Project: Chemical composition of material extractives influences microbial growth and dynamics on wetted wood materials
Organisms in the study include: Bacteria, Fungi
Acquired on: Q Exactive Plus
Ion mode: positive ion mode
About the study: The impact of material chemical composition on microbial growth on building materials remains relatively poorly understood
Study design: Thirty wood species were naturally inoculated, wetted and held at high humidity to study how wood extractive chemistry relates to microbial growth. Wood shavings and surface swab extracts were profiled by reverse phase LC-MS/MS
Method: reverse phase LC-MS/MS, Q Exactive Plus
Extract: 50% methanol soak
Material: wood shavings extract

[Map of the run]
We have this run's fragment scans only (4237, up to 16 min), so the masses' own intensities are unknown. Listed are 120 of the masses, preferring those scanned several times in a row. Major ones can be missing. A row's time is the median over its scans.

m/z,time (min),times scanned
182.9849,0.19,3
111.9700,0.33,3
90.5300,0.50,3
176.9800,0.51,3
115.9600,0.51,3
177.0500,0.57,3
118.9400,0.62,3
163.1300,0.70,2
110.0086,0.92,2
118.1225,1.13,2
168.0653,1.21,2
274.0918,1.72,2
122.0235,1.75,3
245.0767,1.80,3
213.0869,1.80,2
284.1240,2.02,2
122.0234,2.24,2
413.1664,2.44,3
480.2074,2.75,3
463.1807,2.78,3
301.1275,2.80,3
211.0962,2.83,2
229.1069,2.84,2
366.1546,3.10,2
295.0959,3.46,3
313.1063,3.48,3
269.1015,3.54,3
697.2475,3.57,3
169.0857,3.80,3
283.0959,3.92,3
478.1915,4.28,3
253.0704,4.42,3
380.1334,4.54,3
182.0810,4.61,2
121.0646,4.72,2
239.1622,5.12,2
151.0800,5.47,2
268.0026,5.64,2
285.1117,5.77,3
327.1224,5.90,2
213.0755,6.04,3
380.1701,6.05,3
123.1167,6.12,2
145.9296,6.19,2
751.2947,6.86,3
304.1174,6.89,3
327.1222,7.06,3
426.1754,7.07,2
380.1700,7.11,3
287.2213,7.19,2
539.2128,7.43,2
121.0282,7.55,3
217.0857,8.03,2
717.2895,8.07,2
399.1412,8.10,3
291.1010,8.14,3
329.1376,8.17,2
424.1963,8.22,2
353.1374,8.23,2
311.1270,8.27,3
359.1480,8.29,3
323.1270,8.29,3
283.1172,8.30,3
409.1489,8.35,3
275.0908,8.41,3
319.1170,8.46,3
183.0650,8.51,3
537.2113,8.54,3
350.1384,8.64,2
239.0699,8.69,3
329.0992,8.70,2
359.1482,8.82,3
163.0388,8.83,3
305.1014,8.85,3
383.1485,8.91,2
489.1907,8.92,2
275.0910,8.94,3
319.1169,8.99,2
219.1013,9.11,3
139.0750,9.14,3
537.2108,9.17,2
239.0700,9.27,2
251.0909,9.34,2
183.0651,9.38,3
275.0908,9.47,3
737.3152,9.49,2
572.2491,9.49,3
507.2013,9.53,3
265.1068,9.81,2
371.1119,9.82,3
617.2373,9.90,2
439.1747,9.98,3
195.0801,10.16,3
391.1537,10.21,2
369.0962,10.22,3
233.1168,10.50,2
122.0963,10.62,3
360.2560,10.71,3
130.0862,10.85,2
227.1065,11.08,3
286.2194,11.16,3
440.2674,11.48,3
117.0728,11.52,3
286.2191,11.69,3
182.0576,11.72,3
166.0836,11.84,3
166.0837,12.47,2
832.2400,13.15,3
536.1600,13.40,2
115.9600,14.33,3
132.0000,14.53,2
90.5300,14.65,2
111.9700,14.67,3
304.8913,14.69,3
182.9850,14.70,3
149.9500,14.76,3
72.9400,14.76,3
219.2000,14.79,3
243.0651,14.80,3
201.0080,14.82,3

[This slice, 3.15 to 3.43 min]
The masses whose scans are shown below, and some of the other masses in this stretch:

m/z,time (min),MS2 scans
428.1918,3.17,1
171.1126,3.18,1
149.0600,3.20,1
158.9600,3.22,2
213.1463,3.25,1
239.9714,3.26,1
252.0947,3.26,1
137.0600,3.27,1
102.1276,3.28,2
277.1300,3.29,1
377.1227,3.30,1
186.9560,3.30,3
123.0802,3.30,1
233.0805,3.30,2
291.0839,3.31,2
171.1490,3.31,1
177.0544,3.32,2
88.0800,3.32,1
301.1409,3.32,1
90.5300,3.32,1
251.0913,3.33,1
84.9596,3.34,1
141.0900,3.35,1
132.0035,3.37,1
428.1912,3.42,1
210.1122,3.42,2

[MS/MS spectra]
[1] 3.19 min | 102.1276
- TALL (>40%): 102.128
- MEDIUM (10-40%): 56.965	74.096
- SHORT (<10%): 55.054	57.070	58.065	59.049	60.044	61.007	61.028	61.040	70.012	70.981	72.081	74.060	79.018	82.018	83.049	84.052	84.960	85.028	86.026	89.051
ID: Ion formula C6H16N+; adduct and structure open.

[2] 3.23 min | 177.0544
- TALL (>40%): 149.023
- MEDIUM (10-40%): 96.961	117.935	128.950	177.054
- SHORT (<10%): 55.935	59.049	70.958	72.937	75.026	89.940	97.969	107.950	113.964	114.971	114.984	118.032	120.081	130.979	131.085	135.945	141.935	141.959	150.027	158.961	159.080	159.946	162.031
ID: [M+H-H2O]+ of C10H10O4; probably Monoethyl phthalate, CCOC(=O)c1ccccc1C(=O)O or a near isomer.
Annotated peaks: 149.023: C8H5O3+ loss of C2H4; 177.054: C10H9O3+ precursor
Chance of each structure for C10H10O4 [M+H-H2O]+: Monoethyl phthalate, CCOC(=O)c1ccccc1C(=O)O 26%; not listed 74%

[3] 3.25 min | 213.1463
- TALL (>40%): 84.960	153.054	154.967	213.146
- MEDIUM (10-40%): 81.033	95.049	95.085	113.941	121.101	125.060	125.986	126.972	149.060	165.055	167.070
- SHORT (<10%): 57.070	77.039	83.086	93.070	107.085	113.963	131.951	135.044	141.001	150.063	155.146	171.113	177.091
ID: Ion formula probably C10H22NaO3+. This ion alone may not settle the call. Some main peaks are unassigned, so the spectrum may be mixed.

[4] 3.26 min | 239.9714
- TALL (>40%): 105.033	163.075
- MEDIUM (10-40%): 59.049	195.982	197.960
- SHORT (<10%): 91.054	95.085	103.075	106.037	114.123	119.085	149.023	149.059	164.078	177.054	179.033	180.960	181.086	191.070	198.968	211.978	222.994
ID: Mass differences fit C2H2O to 197.960, CO2 to 195.982.

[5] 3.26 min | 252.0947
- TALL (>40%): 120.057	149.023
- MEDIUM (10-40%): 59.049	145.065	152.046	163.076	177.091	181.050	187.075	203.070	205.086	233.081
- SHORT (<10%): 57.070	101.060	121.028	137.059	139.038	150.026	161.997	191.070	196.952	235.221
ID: C13H15O5+; most likely C13H14O5 as [M+H]+. No structure assigned. What was isolated is the M+1 isotope of that ion.

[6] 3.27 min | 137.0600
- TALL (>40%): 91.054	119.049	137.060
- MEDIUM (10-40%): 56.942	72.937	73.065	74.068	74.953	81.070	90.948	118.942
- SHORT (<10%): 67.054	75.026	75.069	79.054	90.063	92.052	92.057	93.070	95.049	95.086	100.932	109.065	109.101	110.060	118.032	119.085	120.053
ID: C8H9O2+; most likely C8H8O2 as [M+H]+. No structure assigned.
Annotated peaks: 67.054: C5H7+ loss of C3H2O2; 81.070: C6H9+ loss of C2O2; 91.054: C7H7+ loss of CH2O2; 93.070: C7H9+ loss of CO2; 109.065: C7H9O+ loss of CO; 119.049: C8H7O+ loss of H2O; 137.060: C8H9O2+ precursor
Chance of each structure for C8H8O2 [M+H]+: Phenylacetic acid, O=C(O)Cc1ccccc1 7%; 7,7a-dihydro-4H-1-benzofuran-2-one, O=C1C=C2CC=CCC2O1 6%; 4-ethylcyclohexa-3,5-diene-1,2-dione, CCC1=CC(=O)C(=O)C=C1 5%; not listed 82%

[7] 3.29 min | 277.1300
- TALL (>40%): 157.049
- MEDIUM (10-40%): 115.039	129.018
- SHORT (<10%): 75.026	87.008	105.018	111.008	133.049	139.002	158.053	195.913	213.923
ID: Triethyl citrate, C12H20O7, [M+H]+, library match (level 2). SMILES CCOC(=O)CC(O)(CC(=O)OCC)C(=O)OCC. (Carboxylic acids and derivatives).
Annotated peaks: 87.008: C3H3O3+; 105.018: C3H5O4+; 111.008: C5H3O3+; 115.039: C5H7O3+; 129.018: C5H5O4+; 133.049: C5H9O4+; 157.049: C7H9O4+

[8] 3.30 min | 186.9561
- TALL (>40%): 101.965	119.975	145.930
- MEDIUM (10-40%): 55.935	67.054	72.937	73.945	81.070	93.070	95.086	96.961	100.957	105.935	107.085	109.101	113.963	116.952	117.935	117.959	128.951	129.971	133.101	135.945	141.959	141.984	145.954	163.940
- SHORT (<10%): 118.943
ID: Reads as inorganic or metal-containing ion.

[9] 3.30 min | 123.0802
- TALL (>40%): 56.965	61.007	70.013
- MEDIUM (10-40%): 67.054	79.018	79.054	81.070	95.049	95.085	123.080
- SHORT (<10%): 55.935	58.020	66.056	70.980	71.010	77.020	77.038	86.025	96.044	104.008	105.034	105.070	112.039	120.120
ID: C8H11O+; most likely C8H10O as [M+H]+. No structure assigned.
Annotated peaks: 67.054: C5H7+ loss of C3H4O; 79.018: C5H3O+ loss of C3H8; 79.054: C6H7+ loss of C2H4O; 81.070: C6H9+ loss of C2H2O; 95.049: C6H7O+ loss of C2H4; 95.085: C7H11+ loss of CO; 123.080: C8H11O+ precursor
Chance of each structure for C8H10O [M+H]+: 1-Phenylethanol, CC(O)c1ccccc1 9%; 2-Methylbenzyl alcohol, Cc1ccccc1CO 5%; 3-methylbenzyl alcohol, Cc1cccc(CO)c1 4%; not listed 82%

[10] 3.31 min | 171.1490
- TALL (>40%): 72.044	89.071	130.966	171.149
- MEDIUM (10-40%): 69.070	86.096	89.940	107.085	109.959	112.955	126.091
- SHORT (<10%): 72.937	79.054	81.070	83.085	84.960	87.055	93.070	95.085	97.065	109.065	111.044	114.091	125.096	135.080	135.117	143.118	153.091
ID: Tentatively 3-Cyclohexyl-1,1-dimethylurea, CN(C)C(=O)NC1CCCCC1 or a related isomer (C9H18N2O, [M+H]+).
Annotated peaks: 69.070: C5H9+; 72.044: C3H6NO+ loss of C6H13N; 79.054: C6H7+; 81.070: C6H9+ loss of C3H10N2O; 83.085: C6H11+ loss of C3H8N2O; 86.096: C5H12N+ loss of C4H7NO; 87.055: C3H7N2O+ loss of C6H12; 89.071: C3H9N2O+ loss of C6H10; 93.070: C7H9+; 95.085: C7H11+ loss of C2H8N2O; 97.065: C6H9O+ loss of C3H10N2; 107.085: C8H11+; 114.091: C6H12NO+ loss of C3H7N; 125.096: C8H13O+ loss of CH6N2; 126.091: C7H12NO+ loss of C2H7N; 143.118: C7H15N2O+ loss of C2H4; 171.149: C9H19N2O+ precursor
Chance of each structure for C9H18N2O [M+H]+: 3-Cyclohexyl-1,1-dimethylurea, CN(C)C(=O)NC1CCCCC1 20%; not listed 80%

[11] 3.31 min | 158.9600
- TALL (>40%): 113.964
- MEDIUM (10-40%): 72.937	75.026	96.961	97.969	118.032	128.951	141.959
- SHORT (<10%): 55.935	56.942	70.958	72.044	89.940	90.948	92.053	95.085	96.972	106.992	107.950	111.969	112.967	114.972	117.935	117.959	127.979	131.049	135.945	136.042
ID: Reads as inorganic or metal-containing ion.

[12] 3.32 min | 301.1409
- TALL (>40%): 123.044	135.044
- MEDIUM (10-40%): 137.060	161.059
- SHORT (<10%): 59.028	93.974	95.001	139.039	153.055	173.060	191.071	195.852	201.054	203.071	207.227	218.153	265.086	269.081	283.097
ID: C16H22NaO4+; most likely C16H22O4 as [M+Na]+. No structure assigned. Class: Benzene and substituted derivatives. This ion alone may not settle the call.
Annotated peaks: 123.044: C7H7O2+; 135.044: C8H7O2+; 137.060: C8H9O2+; 161.059: C10H9O2+; 173.060: C11H9O2+; 203.071: C12H11O3+

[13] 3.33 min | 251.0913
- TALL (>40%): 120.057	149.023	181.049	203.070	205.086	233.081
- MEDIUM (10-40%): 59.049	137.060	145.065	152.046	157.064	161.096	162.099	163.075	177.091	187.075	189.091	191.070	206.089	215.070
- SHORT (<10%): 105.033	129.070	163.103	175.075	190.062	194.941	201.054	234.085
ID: C13H15O5+; most likely C13H14O5 as [M+H]+. No structure assigned.
Annotated peaks: 59.049: C3H7O+; 105.033: C7H5O+; 129.070: C10H9+; 137.060: C8H9O2+; 145.065: C10H9O+; 149.023: C8H5O3+; 157.064: C11H9O+ loss of C2H6O4; 161.096: C11H13O+ loss of C2H2O4; 163.075: C10H11O2+ loss of C3H4O3; 175.075: C11H11O2+ loss of C2H4O3; 177.091: C11H13O2+ loss of C2H2O3; 181.049: C9H9O4+ loss of C4H6O; 187.075: C12H11O2+ loss of CH2O2 + H2O; 189.091: C12H13O2+ loss of CH2O3; 191.070: C11H11O3+ loss of C2H4O2; 201.054: C12H9O3+; 203.070: C12H11O3+ loss of CH4O2; 205.086: C12H13O3+ loss of CH2O2; 215.070: C13H11O3+ loss of 2 H2O; 233.081: C13H13O4+ loss of H2O
Chance of each structure for C13H14O5 [M+H]+: Citrinin, CC1=C2C(=COC(C)C2C)C(=O)C(C(=O)O)=C1O 45%; COc1cc(C2OCC3C(=O)OCC32)ccc1O 6%; 1(9a),3(3a),9-hexahydromonosporascone, COc1cc(O)c2c(c1)C(O)C1COCC1C2=O 5%; not listed 44%

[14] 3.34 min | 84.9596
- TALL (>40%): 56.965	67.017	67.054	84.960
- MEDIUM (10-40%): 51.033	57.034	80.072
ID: Mass differences fit CO to 56.965.

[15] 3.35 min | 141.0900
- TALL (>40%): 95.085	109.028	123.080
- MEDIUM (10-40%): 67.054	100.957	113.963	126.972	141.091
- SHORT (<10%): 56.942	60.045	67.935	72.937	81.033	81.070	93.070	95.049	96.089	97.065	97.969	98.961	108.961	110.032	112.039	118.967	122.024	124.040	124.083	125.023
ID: Ion formula probably C8H13O2+.
Annotated peaks: 67.054: C5H7+ loss of C3H6O2; 81.033: C5H5O+ loss of C3H8O; 81.070: C6H9+ loss of C2H4O2; 95.085: C7H11+ loss of CH2O2; 123.080: C8H11O+ loss of H2O; 141.091: C8H13O2+ precursor

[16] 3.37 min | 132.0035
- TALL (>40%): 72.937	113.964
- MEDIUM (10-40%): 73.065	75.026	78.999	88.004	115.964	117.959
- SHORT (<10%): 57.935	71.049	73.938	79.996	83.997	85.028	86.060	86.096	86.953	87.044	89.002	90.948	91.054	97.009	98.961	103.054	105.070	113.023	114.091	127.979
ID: No confident match or formula.

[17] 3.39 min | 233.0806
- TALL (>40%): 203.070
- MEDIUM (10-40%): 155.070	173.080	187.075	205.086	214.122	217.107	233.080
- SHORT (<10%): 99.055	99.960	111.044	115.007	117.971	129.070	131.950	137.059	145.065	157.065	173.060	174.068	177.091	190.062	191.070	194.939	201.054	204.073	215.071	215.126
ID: Ion formula probably C13H13O4+.
Annotated peaks: 111.044: C6H7O2+; 137.059: C8H9O2+ loss of C5H4O2; 145.065: C10H9O+ loss of C3H4O3; 157.065: C11H9O+ loss of C2H4O3; 177.091: C11H13O2+ loss of C2O2; 187.075: C12H11O2+ loss of CH2O2; 191.070: C11H11O3+ loss of C2H2O; 203.070: C12H11O3+ loss of CH2O; 205.086: C12H13O3+ loss of CO; 215.071: C13H11O3+ loss of H2O; 233.080: C13H13O4+ precursor

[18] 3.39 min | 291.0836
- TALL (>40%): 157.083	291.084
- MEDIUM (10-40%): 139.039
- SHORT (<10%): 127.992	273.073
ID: Ion formula C13H16NaO6+; adduct and structure open. This ion alone may not settle the call.

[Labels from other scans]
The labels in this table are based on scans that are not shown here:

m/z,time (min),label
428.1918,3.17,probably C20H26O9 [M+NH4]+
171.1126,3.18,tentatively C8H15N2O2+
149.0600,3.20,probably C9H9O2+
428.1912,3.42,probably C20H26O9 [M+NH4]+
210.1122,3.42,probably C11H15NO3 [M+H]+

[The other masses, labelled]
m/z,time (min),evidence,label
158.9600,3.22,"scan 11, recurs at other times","probably an inorganic or metal-containing ion (perhaps background, or a peak's tail)"
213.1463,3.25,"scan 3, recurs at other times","tentatively C10H22NaO3+ (the spectrum may be mixed) (perhaps background, or a peak's tail)"
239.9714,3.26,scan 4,unassigned
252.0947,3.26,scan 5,perhaps an isotope peak of C13H15O5+
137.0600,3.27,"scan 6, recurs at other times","probably C8H8O2 [M+H]+ (perhaps background, or a peak's tail)"
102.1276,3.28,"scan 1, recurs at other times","probably C6H16N+ (perhaps background, or a peak's tail)"
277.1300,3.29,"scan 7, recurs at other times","putatively Triethyl citrate, C12H20O7 [M+H]+, usually a lab contaminant (perhaps background, or a peak's tail)"
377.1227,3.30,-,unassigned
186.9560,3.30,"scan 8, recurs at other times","probably an inorganic or metal-containing ion (perhaps background, or a peak's tail)"
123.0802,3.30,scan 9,probably C8H10O [M+H]+
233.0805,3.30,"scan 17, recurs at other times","tentatively C13H13O4+ (perhaps background, or a peak's tail)"
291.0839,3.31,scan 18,probably C13H16NaO6+
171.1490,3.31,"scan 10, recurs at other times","tentatively 3-Cyclohexyl-1,1-dimethylurea or an isomer, C9H18N2O [M+H]+ (perhaps background, or a peak's tail)"
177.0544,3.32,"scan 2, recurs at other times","likely Monoethyl phthalate or an isomer, C10H10O4 [M+H-H2O]+, usually a lab contaminant (perhaps background, or a peak's tail)"
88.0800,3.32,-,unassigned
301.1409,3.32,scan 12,probably C16H22O4 [M+Na]+
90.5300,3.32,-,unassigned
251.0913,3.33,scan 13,probably C13H14O5 [M+H]+
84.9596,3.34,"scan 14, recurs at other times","unassigned (perhaps background, or a peak's tail)"
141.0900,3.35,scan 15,tentatively C8H13O2+
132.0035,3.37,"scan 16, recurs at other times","unassigned (perhaps background, or a peak's tail)"